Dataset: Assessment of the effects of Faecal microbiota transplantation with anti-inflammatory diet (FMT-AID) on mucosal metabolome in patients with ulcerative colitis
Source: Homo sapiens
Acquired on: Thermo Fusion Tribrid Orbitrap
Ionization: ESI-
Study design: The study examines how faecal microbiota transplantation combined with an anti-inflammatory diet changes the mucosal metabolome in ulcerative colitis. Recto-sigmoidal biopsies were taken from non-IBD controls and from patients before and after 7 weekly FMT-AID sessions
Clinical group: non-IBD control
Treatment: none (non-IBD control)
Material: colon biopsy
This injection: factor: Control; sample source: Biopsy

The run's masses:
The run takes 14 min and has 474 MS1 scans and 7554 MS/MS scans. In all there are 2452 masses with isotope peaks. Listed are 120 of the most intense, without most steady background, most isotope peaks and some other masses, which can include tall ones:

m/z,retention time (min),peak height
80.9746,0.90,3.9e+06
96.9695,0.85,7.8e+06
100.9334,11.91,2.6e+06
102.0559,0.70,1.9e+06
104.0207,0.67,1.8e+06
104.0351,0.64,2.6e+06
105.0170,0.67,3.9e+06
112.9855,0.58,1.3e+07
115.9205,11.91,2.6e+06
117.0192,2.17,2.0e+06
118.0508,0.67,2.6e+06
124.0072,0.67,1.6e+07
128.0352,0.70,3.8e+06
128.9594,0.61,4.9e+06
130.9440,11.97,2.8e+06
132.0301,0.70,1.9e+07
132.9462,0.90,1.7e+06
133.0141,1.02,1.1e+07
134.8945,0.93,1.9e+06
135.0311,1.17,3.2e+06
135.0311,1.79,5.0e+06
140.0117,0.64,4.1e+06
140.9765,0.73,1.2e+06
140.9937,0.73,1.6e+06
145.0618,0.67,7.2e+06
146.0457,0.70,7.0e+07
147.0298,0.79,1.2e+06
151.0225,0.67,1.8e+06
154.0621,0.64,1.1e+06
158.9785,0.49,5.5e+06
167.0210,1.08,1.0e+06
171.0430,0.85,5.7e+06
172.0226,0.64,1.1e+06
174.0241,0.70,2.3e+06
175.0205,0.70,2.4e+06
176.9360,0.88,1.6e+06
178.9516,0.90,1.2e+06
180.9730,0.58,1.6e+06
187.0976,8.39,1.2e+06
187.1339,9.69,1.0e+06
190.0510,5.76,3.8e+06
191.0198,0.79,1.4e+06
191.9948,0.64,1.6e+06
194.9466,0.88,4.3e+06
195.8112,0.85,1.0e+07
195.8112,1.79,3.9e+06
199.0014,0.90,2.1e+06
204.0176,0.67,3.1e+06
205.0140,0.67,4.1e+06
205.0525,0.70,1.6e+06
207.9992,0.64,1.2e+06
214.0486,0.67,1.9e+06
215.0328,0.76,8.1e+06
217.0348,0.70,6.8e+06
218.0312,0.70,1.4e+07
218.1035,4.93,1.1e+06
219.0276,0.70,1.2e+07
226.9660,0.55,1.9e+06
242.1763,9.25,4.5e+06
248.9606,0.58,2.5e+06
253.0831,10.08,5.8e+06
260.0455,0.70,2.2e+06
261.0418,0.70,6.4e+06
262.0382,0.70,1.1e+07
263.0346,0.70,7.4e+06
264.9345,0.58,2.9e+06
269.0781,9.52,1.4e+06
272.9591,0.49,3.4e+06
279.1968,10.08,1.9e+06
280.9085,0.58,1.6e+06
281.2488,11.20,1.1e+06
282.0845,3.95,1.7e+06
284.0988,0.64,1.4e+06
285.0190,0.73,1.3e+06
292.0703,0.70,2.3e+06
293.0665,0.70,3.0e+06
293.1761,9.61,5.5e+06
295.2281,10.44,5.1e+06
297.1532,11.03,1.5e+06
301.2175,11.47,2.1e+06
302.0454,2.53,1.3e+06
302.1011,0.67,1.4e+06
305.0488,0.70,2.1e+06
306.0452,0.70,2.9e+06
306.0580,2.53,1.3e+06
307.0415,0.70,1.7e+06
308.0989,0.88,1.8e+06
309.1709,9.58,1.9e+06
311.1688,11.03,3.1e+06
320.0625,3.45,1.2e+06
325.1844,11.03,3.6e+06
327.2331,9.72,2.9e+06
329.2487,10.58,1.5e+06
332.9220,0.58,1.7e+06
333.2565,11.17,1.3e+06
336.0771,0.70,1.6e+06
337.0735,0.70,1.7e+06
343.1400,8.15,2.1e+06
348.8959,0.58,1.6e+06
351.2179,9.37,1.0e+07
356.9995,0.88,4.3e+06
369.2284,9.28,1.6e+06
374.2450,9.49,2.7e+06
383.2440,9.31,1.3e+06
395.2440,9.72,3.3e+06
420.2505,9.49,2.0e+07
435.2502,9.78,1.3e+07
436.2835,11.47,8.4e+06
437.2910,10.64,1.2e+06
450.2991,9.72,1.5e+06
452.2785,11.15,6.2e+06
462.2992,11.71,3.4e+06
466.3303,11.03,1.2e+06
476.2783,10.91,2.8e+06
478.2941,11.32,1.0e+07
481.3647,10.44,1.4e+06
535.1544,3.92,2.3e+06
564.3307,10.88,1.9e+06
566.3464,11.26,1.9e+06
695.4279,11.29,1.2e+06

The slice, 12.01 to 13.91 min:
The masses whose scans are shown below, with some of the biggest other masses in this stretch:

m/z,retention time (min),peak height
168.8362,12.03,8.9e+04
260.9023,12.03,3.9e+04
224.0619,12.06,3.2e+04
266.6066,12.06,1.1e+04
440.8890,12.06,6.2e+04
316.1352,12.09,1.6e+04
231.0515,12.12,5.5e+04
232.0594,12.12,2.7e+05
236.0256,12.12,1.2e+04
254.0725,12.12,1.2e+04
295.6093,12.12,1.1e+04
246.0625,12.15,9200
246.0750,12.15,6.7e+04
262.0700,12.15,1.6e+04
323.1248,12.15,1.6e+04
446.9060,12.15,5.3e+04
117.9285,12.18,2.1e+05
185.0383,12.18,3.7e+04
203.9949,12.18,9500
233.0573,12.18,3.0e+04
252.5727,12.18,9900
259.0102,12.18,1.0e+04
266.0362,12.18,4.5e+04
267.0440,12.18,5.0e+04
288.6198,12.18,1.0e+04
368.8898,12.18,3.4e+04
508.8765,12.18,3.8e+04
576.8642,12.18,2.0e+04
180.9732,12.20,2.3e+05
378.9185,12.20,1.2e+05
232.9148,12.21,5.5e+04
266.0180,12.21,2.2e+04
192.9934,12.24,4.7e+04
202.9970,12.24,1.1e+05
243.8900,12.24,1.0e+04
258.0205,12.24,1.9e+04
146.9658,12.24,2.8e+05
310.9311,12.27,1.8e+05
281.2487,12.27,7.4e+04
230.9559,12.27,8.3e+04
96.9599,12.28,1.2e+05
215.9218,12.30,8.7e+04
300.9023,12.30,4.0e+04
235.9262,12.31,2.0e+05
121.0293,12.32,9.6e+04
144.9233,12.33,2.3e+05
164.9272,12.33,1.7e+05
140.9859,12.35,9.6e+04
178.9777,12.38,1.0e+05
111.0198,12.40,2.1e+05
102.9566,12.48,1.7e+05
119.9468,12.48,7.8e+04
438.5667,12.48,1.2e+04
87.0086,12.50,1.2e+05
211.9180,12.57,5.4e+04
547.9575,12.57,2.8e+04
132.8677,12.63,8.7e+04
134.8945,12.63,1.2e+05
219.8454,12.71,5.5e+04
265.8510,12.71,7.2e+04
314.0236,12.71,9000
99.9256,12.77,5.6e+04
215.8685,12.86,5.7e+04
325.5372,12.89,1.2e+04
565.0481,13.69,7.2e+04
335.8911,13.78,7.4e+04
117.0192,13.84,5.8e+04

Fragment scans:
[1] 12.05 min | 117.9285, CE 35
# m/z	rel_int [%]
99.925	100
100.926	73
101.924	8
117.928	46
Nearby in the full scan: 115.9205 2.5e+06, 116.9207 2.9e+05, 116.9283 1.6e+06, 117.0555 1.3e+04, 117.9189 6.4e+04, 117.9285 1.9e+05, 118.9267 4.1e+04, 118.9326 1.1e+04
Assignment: Likely inorganic or metal-containing ion. Confidence 0.80.

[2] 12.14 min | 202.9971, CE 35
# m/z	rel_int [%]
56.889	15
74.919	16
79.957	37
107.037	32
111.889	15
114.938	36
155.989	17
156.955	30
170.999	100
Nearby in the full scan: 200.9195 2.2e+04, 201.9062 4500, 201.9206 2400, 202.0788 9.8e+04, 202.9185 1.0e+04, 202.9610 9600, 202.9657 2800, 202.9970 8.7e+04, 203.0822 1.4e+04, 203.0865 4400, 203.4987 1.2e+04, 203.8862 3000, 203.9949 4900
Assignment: Likely multiply charged ion. This ion alone may not settle the call. Confidence 0.90.

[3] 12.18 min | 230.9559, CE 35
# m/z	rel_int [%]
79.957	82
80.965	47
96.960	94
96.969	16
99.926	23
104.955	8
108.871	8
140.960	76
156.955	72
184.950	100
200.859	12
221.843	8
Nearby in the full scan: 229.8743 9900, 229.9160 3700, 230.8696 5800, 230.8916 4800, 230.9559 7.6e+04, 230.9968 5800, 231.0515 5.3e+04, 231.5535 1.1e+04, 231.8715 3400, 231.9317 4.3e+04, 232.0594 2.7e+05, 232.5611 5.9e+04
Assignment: Likely inorganic or metal-containing ion. Confidence 0.80. The spectrum may be mixed.

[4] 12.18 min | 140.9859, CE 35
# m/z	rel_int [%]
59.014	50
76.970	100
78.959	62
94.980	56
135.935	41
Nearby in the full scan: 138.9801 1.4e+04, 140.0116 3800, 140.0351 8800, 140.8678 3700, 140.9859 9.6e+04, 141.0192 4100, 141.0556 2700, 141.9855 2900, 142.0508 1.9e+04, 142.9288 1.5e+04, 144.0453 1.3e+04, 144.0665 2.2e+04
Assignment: Ion formula probably C2H5O5S-. Confidence 0.51.
Fragment ions:
59.014 C2H3O2- (loss of H2O3S)
76.970 CHO2S- (loss of CH2O2 + H2O)
94.980 CH3O3S- (loss of CH2O2)

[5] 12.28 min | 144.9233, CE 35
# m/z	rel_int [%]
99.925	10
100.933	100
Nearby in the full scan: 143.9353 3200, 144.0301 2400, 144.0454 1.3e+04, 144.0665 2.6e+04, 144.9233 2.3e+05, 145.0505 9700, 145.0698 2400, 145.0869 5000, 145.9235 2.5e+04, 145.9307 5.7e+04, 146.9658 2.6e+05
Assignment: Likely inorganic or metal-containing ion. Confidence 0.80.

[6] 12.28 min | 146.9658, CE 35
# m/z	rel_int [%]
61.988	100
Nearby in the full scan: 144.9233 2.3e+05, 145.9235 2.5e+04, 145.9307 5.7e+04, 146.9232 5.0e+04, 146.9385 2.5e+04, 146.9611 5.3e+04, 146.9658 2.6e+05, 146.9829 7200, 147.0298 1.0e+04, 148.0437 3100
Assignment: Likely inorganic or metal-containing ion. A better scan would help confirm this. Confidence 0.77.

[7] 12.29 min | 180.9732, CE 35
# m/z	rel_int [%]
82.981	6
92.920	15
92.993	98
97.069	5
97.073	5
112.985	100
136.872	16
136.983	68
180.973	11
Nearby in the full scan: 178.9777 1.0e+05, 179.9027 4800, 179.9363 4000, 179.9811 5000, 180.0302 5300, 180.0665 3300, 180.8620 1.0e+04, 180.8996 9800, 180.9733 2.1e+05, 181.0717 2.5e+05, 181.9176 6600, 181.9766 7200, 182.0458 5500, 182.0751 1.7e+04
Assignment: Likely inorganic or metal-containing ion. Confidence 0.80. The spectrum may be mixed.

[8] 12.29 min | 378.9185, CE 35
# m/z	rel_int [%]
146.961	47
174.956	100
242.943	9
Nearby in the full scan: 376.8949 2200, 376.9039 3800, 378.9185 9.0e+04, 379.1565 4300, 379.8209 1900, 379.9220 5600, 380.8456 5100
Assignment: Likely inorganic or metal-containing ion. Confidence 0.80.

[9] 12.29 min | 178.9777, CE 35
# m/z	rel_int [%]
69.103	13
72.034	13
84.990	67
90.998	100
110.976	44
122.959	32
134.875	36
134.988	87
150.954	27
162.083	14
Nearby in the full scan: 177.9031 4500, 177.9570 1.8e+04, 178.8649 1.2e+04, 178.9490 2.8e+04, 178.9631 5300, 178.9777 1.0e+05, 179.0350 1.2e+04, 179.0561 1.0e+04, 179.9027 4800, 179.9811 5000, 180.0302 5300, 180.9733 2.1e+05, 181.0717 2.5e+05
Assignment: Likely inorganic or metal-containing ion. Confidence 0.80.

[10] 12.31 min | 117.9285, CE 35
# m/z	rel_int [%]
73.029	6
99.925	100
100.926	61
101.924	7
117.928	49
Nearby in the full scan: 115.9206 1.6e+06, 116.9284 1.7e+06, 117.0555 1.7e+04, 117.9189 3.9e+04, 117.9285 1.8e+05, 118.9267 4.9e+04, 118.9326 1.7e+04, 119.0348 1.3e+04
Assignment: Likely inorganic or metal-containing ion. Confidence 0.80.

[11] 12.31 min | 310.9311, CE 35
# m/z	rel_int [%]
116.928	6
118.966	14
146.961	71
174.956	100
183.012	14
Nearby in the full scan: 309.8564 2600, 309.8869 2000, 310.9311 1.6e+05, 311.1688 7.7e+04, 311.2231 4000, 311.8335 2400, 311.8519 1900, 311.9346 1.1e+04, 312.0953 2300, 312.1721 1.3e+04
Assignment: Likely inorganic or metal-containing ion. Confidence 0.80.

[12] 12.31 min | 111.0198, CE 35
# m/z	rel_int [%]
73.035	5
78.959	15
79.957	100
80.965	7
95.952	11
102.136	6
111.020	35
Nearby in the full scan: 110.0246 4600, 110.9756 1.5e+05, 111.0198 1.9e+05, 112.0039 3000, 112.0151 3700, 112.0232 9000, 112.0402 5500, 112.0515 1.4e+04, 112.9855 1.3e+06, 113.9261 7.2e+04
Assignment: Likely inorganic or metal-containing ion. Confidence 0.80.

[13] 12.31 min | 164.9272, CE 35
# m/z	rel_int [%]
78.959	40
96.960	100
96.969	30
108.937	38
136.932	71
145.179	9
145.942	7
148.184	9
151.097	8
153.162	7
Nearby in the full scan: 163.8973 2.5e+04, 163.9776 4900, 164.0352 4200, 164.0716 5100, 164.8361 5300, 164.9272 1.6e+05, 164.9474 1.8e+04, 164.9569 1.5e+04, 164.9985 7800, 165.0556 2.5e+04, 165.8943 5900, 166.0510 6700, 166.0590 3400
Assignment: Likely inorganic or metal-containing ion. Confidence 0.80.

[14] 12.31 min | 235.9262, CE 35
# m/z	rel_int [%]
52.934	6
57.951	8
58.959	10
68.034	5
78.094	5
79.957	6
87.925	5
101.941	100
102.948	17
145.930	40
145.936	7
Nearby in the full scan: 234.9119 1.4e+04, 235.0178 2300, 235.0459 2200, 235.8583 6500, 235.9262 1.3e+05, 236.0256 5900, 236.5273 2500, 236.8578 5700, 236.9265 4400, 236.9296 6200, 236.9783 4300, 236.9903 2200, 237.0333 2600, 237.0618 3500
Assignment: Likely inorganic or metal-containing ion. Confidence 0.80.

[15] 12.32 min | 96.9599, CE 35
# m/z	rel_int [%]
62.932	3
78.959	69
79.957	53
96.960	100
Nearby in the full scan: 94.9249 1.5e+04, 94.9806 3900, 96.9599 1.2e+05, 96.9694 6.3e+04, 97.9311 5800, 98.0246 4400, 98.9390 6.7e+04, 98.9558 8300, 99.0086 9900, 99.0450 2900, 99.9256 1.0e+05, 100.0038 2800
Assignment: The ion is HO4S-. May be an in-source fragment.

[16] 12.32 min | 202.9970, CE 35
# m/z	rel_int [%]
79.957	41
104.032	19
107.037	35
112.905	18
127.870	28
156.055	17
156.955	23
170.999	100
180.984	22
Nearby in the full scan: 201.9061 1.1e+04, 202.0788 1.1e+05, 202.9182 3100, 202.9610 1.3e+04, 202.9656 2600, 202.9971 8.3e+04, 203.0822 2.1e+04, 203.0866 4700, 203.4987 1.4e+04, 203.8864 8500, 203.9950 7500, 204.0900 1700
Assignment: Likely multiply charged ion. This ion alone may not settle the call. Confidence 0.90.

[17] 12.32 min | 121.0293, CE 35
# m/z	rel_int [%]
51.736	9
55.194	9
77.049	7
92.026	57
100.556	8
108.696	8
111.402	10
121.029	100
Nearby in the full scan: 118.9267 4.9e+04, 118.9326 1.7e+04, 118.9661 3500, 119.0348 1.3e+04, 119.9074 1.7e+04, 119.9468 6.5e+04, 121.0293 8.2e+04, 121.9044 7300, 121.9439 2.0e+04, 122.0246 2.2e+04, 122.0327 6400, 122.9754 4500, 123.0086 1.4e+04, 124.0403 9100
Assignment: C7H5O2-; most likely C7H6O2 as [M-H]-. No structure assigned. Confidence 0.90. Likely class: Organooxygen compounds. A better scan would help confirm this.
Fragment ions:
92.026 C6H4O-•
121.029 C7H5O2- (precursor)
Chance of each structure for C7H6O2 [M-H]-:
4-hydroxybenzaldehyde, O=Cc1ccc(O)cc1 (37%)
2-Hydroxybenzaldehyde, O=Cc1ccccc1O (7%)
3-Hydroxybenzaldehyde, O=Cc1cccc(O)c1 (7%)
not listed (49%)

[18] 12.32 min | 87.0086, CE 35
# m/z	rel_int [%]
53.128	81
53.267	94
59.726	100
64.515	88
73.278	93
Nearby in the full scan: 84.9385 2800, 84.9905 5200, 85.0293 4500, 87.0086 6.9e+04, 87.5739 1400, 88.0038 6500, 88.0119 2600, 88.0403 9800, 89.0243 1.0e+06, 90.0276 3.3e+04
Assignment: The ion is C3H3O3-. May be an in-source fragment. Much of the strong signal is not assigned to this ion.

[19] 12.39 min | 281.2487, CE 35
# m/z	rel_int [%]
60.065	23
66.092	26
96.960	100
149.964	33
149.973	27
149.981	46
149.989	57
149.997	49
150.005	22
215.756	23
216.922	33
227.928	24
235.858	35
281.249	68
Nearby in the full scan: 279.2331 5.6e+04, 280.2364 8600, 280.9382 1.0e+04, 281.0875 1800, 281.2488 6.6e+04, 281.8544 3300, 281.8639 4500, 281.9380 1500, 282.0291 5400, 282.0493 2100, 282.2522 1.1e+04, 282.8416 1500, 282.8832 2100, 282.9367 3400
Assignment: Ion formula probably C18H33O2-. Much of the strong signal is not assigned to this ion.

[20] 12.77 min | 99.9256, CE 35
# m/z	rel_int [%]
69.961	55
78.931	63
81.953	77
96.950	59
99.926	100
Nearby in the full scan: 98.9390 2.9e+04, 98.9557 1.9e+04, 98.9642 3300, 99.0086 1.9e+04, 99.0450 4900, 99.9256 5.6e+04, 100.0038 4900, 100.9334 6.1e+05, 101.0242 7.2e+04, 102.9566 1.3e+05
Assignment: Likely inorganic or metal-containing ion. Confidence 0.65.

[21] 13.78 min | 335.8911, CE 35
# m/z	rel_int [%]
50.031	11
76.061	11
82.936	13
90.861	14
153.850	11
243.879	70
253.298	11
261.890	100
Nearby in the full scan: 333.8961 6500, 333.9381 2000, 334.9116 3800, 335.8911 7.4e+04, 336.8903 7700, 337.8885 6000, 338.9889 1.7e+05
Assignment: Likely inorganic or metal-containing ion. A better scan would help confirm this. Confidence 0.78.

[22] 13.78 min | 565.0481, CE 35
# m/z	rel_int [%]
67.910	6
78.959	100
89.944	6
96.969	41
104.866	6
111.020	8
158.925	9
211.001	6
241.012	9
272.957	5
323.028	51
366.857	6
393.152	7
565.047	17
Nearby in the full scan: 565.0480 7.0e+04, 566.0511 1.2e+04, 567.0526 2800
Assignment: C15H23N2O17P2-; most likely C15H24N2O17P2 as [M-H]-. No structure assigned. Confidence 0.96. Likely class: Pyrimidine nucleotides.
Fragment ions:
78.959 O3P-
96.969 H2O4P-
111.020 C4H3N2O2-
211.001 C5H8O7P-
241.012 C6H10O8P-
272.957 C5H7O9P2-
323.028 C9H12N2O9P-
565.047 C15H23N2O17P2- (precursor)

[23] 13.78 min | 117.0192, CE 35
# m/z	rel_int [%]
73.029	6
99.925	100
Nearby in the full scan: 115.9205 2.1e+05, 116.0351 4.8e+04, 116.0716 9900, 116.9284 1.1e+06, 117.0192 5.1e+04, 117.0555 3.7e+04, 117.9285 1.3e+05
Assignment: Ion formula probably C4H5O4-. A better scan would help confirm this. Much of the strong signal is not assigned to this ion. The spectrum may be mixed.

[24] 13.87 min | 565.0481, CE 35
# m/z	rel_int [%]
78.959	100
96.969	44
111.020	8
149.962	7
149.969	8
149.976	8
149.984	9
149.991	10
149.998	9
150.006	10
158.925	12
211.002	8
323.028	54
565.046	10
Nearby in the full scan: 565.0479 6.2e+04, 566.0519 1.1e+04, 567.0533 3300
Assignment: C15H23N2O17P2-; most likely C15H24N2O17P2 as [M-H]-. No structure assigned. Confidence 0.98. Likely class: Pyrimidine nucleotides.
Fragment ions:
78.959 O3P-
96.969 H2O4P-
111.020 C4H3N2O2-
323.028 C9H12N2O9P-
565.046 C15H23N2O17P2- (precursor)

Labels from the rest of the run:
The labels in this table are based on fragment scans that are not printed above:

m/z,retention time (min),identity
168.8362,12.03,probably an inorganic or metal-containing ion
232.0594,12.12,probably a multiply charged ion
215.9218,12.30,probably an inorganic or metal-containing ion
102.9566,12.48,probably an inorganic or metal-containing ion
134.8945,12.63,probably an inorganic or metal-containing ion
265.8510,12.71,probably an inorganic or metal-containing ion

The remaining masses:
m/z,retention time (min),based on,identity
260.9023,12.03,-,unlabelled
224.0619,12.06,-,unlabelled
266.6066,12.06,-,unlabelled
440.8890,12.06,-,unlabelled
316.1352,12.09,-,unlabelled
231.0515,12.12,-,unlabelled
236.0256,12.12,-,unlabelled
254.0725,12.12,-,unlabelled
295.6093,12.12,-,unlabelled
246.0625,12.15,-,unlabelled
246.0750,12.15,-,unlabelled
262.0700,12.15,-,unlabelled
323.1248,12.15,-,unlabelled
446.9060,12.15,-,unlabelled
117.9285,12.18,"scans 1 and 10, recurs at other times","probably an inorganic or metal-containing ion (perhaps background, or a peak's tail)"
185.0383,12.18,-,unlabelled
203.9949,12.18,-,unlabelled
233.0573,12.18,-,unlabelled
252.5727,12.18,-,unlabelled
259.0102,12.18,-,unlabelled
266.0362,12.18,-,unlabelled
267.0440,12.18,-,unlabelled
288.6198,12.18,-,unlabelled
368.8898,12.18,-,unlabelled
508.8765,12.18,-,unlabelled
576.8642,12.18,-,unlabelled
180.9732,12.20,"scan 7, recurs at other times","probably an inorganic or metal-containing ion (perhaps background, or a peak's tail)"
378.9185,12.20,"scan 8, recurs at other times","probably an inorganic or metal-containing ion (perhaps background, or a peak's tail)"
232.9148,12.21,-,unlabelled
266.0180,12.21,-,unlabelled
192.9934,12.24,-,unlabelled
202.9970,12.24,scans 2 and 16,probably a multiply charged ion
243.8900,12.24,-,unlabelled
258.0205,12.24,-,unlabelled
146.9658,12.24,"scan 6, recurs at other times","probably an inorganic or metal-containing ion (perhaps background, or a peak's tail)"
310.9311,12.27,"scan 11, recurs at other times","probably an inorganic or metal-containing ion (perhaps background, or a peak's tail)"
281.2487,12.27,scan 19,tentatively C18H33O2- (the spectrum may be mixed)
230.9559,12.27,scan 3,probably an inorganic or metal-containing ion
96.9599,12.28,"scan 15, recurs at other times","probably HO4S- (perhaps background, or a peak's tail)"
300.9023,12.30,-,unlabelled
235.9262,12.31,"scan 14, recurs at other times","probably an inorganic or metal-containing ion (perhaps background, or a peak's tail)"
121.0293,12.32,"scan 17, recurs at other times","probably C7H6O2 [M-H]- (perhaps background, or a peak's tail)"
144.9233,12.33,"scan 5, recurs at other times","probably an inorganic or metal-containing ion (perhaps background, or a peak's tail)"
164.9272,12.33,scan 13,probably an inorganic or metal-containing ion
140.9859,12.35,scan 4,tentatively C2H5O5S-
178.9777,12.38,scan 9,probably an inorganic or metal-containing ion
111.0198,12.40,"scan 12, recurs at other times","probably an inorganic or metal-containing ion (perhaps background, or a peak's tail)"
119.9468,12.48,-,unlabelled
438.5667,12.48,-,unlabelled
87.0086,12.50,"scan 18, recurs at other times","probably C3H3O3- (the spectrum may be mixed) (perhaps background, or a peak's tail)"
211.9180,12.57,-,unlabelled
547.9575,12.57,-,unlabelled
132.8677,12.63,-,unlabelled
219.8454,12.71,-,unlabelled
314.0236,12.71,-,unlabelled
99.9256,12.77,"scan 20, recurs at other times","probably an inorganic or metal-containing ion (perhaps background, or a peak's tail)"
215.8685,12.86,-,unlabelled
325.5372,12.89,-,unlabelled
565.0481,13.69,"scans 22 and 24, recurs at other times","probably C15H24N2O17P2 [M-H]- (perhaps background, or a peak's tail)"
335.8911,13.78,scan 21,probably an inorganic or metal-containing ion
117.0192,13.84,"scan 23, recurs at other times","tentatively C4H5O4- (the spectrum may be mixed) (perhaps background, or a peak's tail)"